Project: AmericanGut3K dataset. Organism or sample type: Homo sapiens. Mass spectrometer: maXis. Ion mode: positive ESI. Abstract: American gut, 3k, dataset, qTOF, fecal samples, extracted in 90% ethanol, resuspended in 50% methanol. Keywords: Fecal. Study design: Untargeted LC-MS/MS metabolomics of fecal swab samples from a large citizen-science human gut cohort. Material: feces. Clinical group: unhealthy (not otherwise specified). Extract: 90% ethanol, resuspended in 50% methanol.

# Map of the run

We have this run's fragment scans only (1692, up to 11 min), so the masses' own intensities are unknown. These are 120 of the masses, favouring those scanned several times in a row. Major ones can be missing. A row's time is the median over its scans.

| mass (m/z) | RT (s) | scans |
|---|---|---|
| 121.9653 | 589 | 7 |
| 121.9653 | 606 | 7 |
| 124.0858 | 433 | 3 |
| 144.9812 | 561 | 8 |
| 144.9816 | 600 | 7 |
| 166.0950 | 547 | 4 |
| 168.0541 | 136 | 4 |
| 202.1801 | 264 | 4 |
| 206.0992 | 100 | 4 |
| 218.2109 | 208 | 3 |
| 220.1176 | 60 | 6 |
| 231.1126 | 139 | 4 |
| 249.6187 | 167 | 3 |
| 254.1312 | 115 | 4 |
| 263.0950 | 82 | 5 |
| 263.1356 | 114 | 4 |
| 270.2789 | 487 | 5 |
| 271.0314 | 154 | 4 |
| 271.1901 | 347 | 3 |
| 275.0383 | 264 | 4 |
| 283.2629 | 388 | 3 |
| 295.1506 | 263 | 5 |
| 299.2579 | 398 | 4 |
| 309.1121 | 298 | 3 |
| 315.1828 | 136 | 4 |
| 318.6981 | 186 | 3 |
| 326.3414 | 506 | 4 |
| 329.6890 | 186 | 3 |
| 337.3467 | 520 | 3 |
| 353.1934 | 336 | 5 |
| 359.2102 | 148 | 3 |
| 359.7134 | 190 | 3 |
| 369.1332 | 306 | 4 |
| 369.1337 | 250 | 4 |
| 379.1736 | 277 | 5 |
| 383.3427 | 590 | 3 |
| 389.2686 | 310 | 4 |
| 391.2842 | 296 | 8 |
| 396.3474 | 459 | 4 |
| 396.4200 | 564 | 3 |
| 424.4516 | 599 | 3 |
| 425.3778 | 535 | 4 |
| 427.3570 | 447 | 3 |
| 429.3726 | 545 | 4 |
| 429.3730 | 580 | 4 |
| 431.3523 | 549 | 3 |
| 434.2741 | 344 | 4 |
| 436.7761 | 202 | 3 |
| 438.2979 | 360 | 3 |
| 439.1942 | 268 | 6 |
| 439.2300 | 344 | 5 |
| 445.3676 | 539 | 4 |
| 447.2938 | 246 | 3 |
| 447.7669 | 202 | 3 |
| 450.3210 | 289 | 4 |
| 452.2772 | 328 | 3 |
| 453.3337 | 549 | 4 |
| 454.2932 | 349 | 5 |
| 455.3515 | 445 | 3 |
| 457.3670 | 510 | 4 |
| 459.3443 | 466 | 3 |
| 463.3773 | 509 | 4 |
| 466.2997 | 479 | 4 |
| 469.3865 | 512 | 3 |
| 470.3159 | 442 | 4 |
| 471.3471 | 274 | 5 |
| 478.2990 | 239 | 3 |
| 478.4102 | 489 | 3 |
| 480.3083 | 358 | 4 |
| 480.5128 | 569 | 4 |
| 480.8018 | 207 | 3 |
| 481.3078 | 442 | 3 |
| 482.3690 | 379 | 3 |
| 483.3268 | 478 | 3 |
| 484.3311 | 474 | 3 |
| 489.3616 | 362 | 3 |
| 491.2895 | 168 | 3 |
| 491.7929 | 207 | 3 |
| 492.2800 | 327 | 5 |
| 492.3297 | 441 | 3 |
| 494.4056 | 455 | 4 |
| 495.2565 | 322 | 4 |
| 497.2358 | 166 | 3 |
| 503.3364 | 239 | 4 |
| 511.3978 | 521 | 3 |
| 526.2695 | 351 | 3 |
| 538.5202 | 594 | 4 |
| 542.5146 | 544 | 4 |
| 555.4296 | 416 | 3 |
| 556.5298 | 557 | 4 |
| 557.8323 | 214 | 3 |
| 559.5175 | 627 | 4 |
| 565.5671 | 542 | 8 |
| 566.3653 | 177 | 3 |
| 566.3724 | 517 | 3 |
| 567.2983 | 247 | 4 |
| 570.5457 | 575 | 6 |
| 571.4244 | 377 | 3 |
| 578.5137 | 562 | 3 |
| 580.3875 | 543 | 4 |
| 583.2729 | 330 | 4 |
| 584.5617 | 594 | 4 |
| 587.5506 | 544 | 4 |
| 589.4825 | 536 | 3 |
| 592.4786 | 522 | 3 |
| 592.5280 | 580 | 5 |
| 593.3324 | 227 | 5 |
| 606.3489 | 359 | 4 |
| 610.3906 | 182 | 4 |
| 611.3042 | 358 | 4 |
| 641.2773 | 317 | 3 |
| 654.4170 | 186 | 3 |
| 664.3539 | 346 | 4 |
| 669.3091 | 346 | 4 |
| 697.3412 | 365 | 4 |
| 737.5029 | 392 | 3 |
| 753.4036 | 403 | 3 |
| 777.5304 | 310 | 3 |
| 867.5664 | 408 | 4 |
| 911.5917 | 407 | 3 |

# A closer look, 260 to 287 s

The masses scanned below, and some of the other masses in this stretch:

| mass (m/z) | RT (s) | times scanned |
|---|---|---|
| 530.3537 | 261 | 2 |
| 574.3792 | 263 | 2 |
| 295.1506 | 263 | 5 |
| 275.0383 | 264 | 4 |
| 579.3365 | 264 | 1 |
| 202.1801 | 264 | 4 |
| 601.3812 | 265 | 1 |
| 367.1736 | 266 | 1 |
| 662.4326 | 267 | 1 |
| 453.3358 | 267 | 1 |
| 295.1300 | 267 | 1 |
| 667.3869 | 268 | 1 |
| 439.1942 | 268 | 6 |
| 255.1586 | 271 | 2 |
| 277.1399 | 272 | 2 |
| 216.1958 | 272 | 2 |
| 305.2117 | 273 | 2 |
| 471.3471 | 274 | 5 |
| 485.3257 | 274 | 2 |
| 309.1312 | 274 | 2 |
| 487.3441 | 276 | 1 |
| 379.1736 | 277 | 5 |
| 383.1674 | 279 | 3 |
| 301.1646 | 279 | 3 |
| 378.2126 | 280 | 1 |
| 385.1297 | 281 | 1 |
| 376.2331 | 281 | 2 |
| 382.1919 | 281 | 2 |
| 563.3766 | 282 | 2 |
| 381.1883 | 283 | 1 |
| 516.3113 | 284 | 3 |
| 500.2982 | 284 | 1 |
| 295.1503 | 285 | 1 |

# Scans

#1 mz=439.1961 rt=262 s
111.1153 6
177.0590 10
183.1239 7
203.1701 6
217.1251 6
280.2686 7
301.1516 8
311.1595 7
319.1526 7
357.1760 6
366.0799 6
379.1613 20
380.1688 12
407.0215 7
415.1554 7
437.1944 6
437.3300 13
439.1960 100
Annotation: Tentative composition C22H31O9+. A better scan would help confirm this.

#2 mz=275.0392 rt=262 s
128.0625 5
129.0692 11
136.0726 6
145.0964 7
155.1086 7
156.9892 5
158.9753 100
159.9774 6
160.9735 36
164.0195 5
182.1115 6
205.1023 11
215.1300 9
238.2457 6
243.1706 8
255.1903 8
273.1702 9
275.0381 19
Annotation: Tentative composition C16H13Cl2+. A better scan would help confirm this.
Peaks: 129.0692: C10H9+ | 158.9753: C7H5Cl2+ | 275.0381: C16H13Cl2+ precursor

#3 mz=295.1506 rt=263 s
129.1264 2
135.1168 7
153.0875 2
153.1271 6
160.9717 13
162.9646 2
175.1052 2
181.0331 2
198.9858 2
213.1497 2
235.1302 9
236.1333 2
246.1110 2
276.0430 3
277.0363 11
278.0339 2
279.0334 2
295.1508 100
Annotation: Tentative composition C14H24NaO5+. A better scan would help confirm this.

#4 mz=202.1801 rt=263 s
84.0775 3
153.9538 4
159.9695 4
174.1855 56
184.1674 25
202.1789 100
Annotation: C11H24NO2+; most likely C11H23NO2 as [M+H]+. No structure assigned. A better scan would help confirm this.
Peaks: 174.1855: C10H24NO+ (CO lost) | 202.1789: C11H24NO2+ precursor

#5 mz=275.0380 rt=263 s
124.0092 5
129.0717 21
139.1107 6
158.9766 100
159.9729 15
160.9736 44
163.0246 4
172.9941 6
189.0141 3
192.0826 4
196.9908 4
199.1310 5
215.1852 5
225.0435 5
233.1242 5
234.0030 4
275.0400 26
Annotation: Tentative composition C16H13Cl2+. A better scan would help confirm this.
Peaks: 158.9766: C7H5Cl2+ | 275.0400: C16H13Cl2+ precursor

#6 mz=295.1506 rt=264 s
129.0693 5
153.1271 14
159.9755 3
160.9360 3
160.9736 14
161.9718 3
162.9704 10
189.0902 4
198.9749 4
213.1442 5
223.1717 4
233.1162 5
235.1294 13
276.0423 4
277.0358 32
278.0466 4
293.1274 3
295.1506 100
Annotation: Tentative composition C14H24NaO5+. A better scan would help confirm this.

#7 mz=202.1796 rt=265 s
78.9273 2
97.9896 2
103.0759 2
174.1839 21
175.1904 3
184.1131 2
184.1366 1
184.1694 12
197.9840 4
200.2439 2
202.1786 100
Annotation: C11H24NO2+; most likely C11H23NO2 as [M+H]+. No structure assigned. A better scan would help confirm this.
Peaks: 103.0759: C5H11O2+ (C6H13N lost) | 174.1839: C10H24NO+ (CO lost) | 184.1694: C11H22NO+ (H2O lost) | 202.1786: C11H24NO2+ precursor

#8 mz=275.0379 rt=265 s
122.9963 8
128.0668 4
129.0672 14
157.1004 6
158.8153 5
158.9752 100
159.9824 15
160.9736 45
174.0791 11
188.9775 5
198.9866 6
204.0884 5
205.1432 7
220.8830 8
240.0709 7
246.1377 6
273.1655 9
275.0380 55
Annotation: Tentative composition C16H13Cl2+. A better scan would help confirm this.
Peaks: 157.1004: C12H13+ | 158.9752: C7H5Cl2+ | 275.0380: C16H13Cl2+ precursor

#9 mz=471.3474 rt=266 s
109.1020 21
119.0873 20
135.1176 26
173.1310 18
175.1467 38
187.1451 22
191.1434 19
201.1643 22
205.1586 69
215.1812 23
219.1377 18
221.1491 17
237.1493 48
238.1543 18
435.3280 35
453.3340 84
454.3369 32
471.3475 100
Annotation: The ion is C30H47O4+.

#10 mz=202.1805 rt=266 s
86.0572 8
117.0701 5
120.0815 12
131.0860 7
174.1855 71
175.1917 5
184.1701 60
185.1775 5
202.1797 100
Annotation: The ion is C11H24NO2+. A better scan would help confirm this.

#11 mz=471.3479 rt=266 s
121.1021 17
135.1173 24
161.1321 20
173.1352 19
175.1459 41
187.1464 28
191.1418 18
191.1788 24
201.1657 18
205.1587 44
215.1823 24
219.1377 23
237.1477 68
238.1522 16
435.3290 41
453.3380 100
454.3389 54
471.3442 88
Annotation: The ion is C30H47O4+.

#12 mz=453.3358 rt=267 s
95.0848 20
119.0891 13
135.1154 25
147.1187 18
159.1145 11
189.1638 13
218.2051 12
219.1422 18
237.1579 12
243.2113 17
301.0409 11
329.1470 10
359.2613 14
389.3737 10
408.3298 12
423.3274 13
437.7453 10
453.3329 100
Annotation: Tentative composition C30H45O3+.

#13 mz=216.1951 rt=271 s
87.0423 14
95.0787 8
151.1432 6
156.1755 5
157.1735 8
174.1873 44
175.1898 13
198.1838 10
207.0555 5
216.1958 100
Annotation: The ion is C12H26NO2+. A better scan would help confirm this.

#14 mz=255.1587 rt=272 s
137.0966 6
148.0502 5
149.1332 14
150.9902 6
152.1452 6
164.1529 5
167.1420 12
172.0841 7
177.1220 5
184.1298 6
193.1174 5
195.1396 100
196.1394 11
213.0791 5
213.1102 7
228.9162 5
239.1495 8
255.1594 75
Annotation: Tentative composition C14H23O4+.

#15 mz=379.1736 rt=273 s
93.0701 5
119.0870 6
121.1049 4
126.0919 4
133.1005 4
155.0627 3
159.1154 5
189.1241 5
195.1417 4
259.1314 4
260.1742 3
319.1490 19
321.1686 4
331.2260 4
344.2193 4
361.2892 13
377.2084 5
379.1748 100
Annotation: Low-mass fragments fit 133.1005 C10H13+, 93.0701 C7H9+.

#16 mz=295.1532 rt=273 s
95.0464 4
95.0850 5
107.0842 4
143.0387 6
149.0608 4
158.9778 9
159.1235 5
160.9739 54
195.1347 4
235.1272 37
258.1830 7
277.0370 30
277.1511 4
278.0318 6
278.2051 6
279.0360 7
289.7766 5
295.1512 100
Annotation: Tentative composition C16H23O5+. A better scan would help confirm this. Much of the strong signal is not assigned to this ion.

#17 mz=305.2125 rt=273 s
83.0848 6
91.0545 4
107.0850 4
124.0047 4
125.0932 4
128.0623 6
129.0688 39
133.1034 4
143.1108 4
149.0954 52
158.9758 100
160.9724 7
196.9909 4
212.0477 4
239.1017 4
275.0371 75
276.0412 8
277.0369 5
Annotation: Low-mass fragments fit 83.0848 C6H11+.

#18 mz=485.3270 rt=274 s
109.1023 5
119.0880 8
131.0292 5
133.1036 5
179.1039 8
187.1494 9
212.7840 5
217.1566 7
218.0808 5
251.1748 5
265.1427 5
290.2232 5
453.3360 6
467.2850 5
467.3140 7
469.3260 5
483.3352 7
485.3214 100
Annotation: Tentative composition C30H45O5+. A better scan would help confirm this.

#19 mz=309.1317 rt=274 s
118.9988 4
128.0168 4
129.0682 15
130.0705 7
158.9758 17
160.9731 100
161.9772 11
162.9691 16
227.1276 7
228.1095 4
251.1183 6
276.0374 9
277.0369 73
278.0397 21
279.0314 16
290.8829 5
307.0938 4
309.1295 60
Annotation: Tentative composition C14H22NaO6+. A better scan would help confirm this. Much of the strong signal is not assigned to this ion.

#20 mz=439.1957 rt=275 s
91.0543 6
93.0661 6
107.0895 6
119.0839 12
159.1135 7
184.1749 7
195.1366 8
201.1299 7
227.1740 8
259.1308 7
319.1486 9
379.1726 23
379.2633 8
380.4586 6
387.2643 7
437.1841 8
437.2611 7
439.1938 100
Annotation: Tentative composition C20H32NaO9+. A better scan would help confirm this.

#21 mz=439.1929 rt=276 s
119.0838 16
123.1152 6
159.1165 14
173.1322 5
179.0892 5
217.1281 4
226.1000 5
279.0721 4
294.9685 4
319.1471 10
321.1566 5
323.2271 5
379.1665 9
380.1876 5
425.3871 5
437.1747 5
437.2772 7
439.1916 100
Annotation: Tentative composition C20H32NaO9+. A better scan would help confirm this.

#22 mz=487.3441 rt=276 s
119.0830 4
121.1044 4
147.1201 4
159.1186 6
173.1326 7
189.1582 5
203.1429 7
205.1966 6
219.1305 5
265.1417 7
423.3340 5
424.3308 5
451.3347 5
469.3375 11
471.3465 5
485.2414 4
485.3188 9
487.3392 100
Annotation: Unassigned.

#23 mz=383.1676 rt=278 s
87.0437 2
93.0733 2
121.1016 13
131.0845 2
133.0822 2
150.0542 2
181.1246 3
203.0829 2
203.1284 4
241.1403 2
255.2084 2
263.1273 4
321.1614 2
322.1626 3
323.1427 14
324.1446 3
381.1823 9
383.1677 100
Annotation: Tentative composition C17H28NaO8+. A better scan would help confirm this.

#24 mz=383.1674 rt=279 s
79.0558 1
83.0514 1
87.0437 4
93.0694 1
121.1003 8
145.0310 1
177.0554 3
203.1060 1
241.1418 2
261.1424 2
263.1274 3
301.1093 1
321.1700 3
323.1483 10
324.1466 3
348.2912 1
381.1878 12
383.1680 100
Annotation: Tentative composition C17H28NaO8+. A better scan would help confirm this.
Peaks: 87.0437: C4H7O2+ | 93.0694: C7H9+ | 121.1003: C9H13+ | 203.1060: C13H15O2+ | 241.1418: C13H21O4+ | 263.1274: C15H19O4+ | 323.1483: C17H23O6+ | 383.1680: C17H28NaO8+ precursor

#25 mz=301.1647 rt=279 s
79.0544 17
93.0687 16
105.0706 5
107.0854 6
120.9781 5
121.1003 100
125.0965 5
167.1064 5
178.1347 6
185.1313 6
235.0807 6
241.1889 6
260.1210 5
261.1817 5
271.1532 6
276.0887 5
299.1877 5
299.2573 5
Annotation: Tentative composition C15H25O6+.
Peaks: 79.0544: C6H7+ | 93.0687: C7H9+ | 107.0854: C8H11+ | 121.1003: C9H13+ | 125.0965: C8H13O+ | 167.1064: C10H15O2+ | 185.1313: C14H17+ | 271.1532: C14H23O5+ (CH2O lost)

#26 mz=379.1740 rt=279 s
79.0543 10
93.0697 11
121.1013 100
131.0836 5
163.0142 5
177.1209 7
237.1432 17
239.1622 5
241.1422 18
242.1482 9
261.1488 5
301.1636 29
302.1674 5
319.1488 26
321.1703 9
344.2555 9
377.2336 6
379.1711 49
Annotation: Tentative composition C20H27O7+.
Peaks: 79.0543: C6H7+ | 93.0697: C7H9+ | 121.1013: C9H13+ | 239.1622: C14H23O3+ | 241.1422: C13H21O4+ | 379.1711: C20H27O7+ precursor

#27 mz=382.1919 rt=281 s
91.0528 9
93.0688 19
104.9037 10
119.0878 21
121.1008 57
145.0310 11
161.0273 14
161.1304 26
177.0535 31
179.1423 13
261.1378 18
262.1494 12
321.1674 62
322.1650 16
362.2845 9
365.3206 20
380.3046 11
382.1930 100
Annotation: Tentative composition C18H30NaO7+. The selected precursor is its M+1 isotope peak.

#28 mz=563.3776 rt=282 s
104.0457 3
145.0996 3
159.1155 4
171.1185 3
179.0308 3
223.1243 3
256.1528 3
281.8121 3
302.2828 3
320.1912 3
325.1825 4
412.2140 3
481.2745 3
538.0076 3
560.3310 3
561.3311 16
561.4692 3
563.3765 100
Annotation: The ion is C27H56NaO10+. Another ion of the same compound would help confirm this.

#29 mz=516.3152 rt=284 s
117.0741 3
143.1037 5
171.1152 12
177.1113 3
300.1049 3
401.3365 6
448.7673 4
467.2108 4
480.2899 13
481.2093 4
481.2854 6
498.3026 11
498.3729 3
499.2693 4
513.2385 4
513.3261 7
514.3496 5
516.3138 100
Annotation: Losses from the precursor: H2O to 498.3026.

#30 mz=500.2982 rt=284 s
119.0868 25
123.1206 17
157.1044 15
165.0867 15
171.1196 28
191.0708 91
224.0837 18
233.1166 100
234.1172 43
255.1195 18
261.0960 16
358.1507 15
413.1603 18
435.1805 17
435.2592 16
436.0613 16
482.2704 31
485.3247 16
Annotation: Tentative composition C27H43NNaO6+.

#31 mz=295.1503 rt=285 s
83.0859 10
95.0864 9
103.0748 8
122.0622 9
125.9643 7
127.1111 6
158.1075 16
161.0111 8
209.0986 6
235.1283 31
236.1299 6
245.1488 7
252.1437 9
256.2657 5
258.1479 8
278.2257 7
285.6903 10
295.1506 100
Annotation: Tentative composition C14H24NaO5+. A better scan would help confirm this.

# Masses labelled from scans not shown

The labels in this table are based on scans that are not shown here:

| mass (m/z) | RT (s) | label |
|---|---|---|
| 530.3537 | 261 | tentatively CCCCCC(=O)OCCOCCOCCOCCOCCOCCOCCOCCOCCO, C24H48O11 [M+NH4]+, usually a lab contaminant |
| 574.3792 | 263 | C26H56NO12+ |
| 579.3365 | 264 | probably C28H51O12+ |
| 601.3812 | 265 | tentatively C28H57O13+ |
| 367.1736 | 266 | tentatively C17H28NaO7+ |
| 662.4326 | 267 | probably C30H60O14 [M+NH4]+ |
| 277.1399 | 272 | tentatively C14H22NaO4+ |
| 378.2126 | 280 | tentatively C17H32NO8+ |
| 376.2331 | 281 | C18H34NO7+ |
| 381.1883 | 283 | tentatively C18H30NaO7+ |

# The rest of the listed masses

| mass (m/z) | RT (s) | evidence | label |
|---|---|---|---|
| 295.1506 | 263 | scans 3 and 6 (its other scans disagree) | tentatively C14H24NaO5+ |
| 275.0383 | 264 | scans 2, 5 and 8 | tentatively C16H13Cl2+ |
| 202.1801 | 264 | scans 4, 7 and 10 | probably C11H23NO2 [M+H]+ |
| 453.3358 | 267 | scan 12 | tentatively C30H45O3+ |
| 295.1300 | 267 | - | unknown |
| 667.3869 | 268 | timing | probably [M+Na]+ of the molecule that gives 662.4326 (C30H60O14) |
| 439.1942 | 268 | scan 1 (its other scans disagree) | tentatively C22H31O9+ |
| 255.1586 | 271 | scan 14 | tentatively C14H23O4+ |
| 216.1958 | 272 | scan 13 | probably C12H26NO2+ |
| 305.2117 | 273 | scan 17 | unknown |
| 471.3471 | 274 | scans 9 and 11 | probably C30H47O4+ |
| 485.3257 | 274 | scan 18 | tentatively C30H45O5+ |
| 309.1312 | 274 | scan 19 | tentatively C14H22NaO6+ (the spectrum may be mixed) |
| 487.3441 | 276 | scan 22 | unknown |
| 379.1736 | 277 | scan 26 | tentatively C20H27O7+ |
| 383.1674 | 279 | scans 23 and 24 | tentatively C17H28NaO8+ |
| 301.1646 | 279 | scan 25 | tentatively C15H25O6+ |
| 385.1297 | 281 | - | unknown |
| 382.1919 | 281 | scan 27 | perhaps an isotope peak of C18H30NaO7+ |
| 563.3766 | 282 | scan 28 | probably C27H56NaO10+ |
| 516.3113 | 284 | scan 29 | unknown |
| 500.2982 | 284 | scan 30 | tentatively C27H43NNaO6+ |
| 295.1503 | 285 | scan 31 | tentatively C14H24NaO5+ |

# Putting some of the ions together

- At 267 s, 2 masses probably come from one molecule, C30H60O14: 662.4326 [M+NH4]+ and 667.3869 [M+Na]+.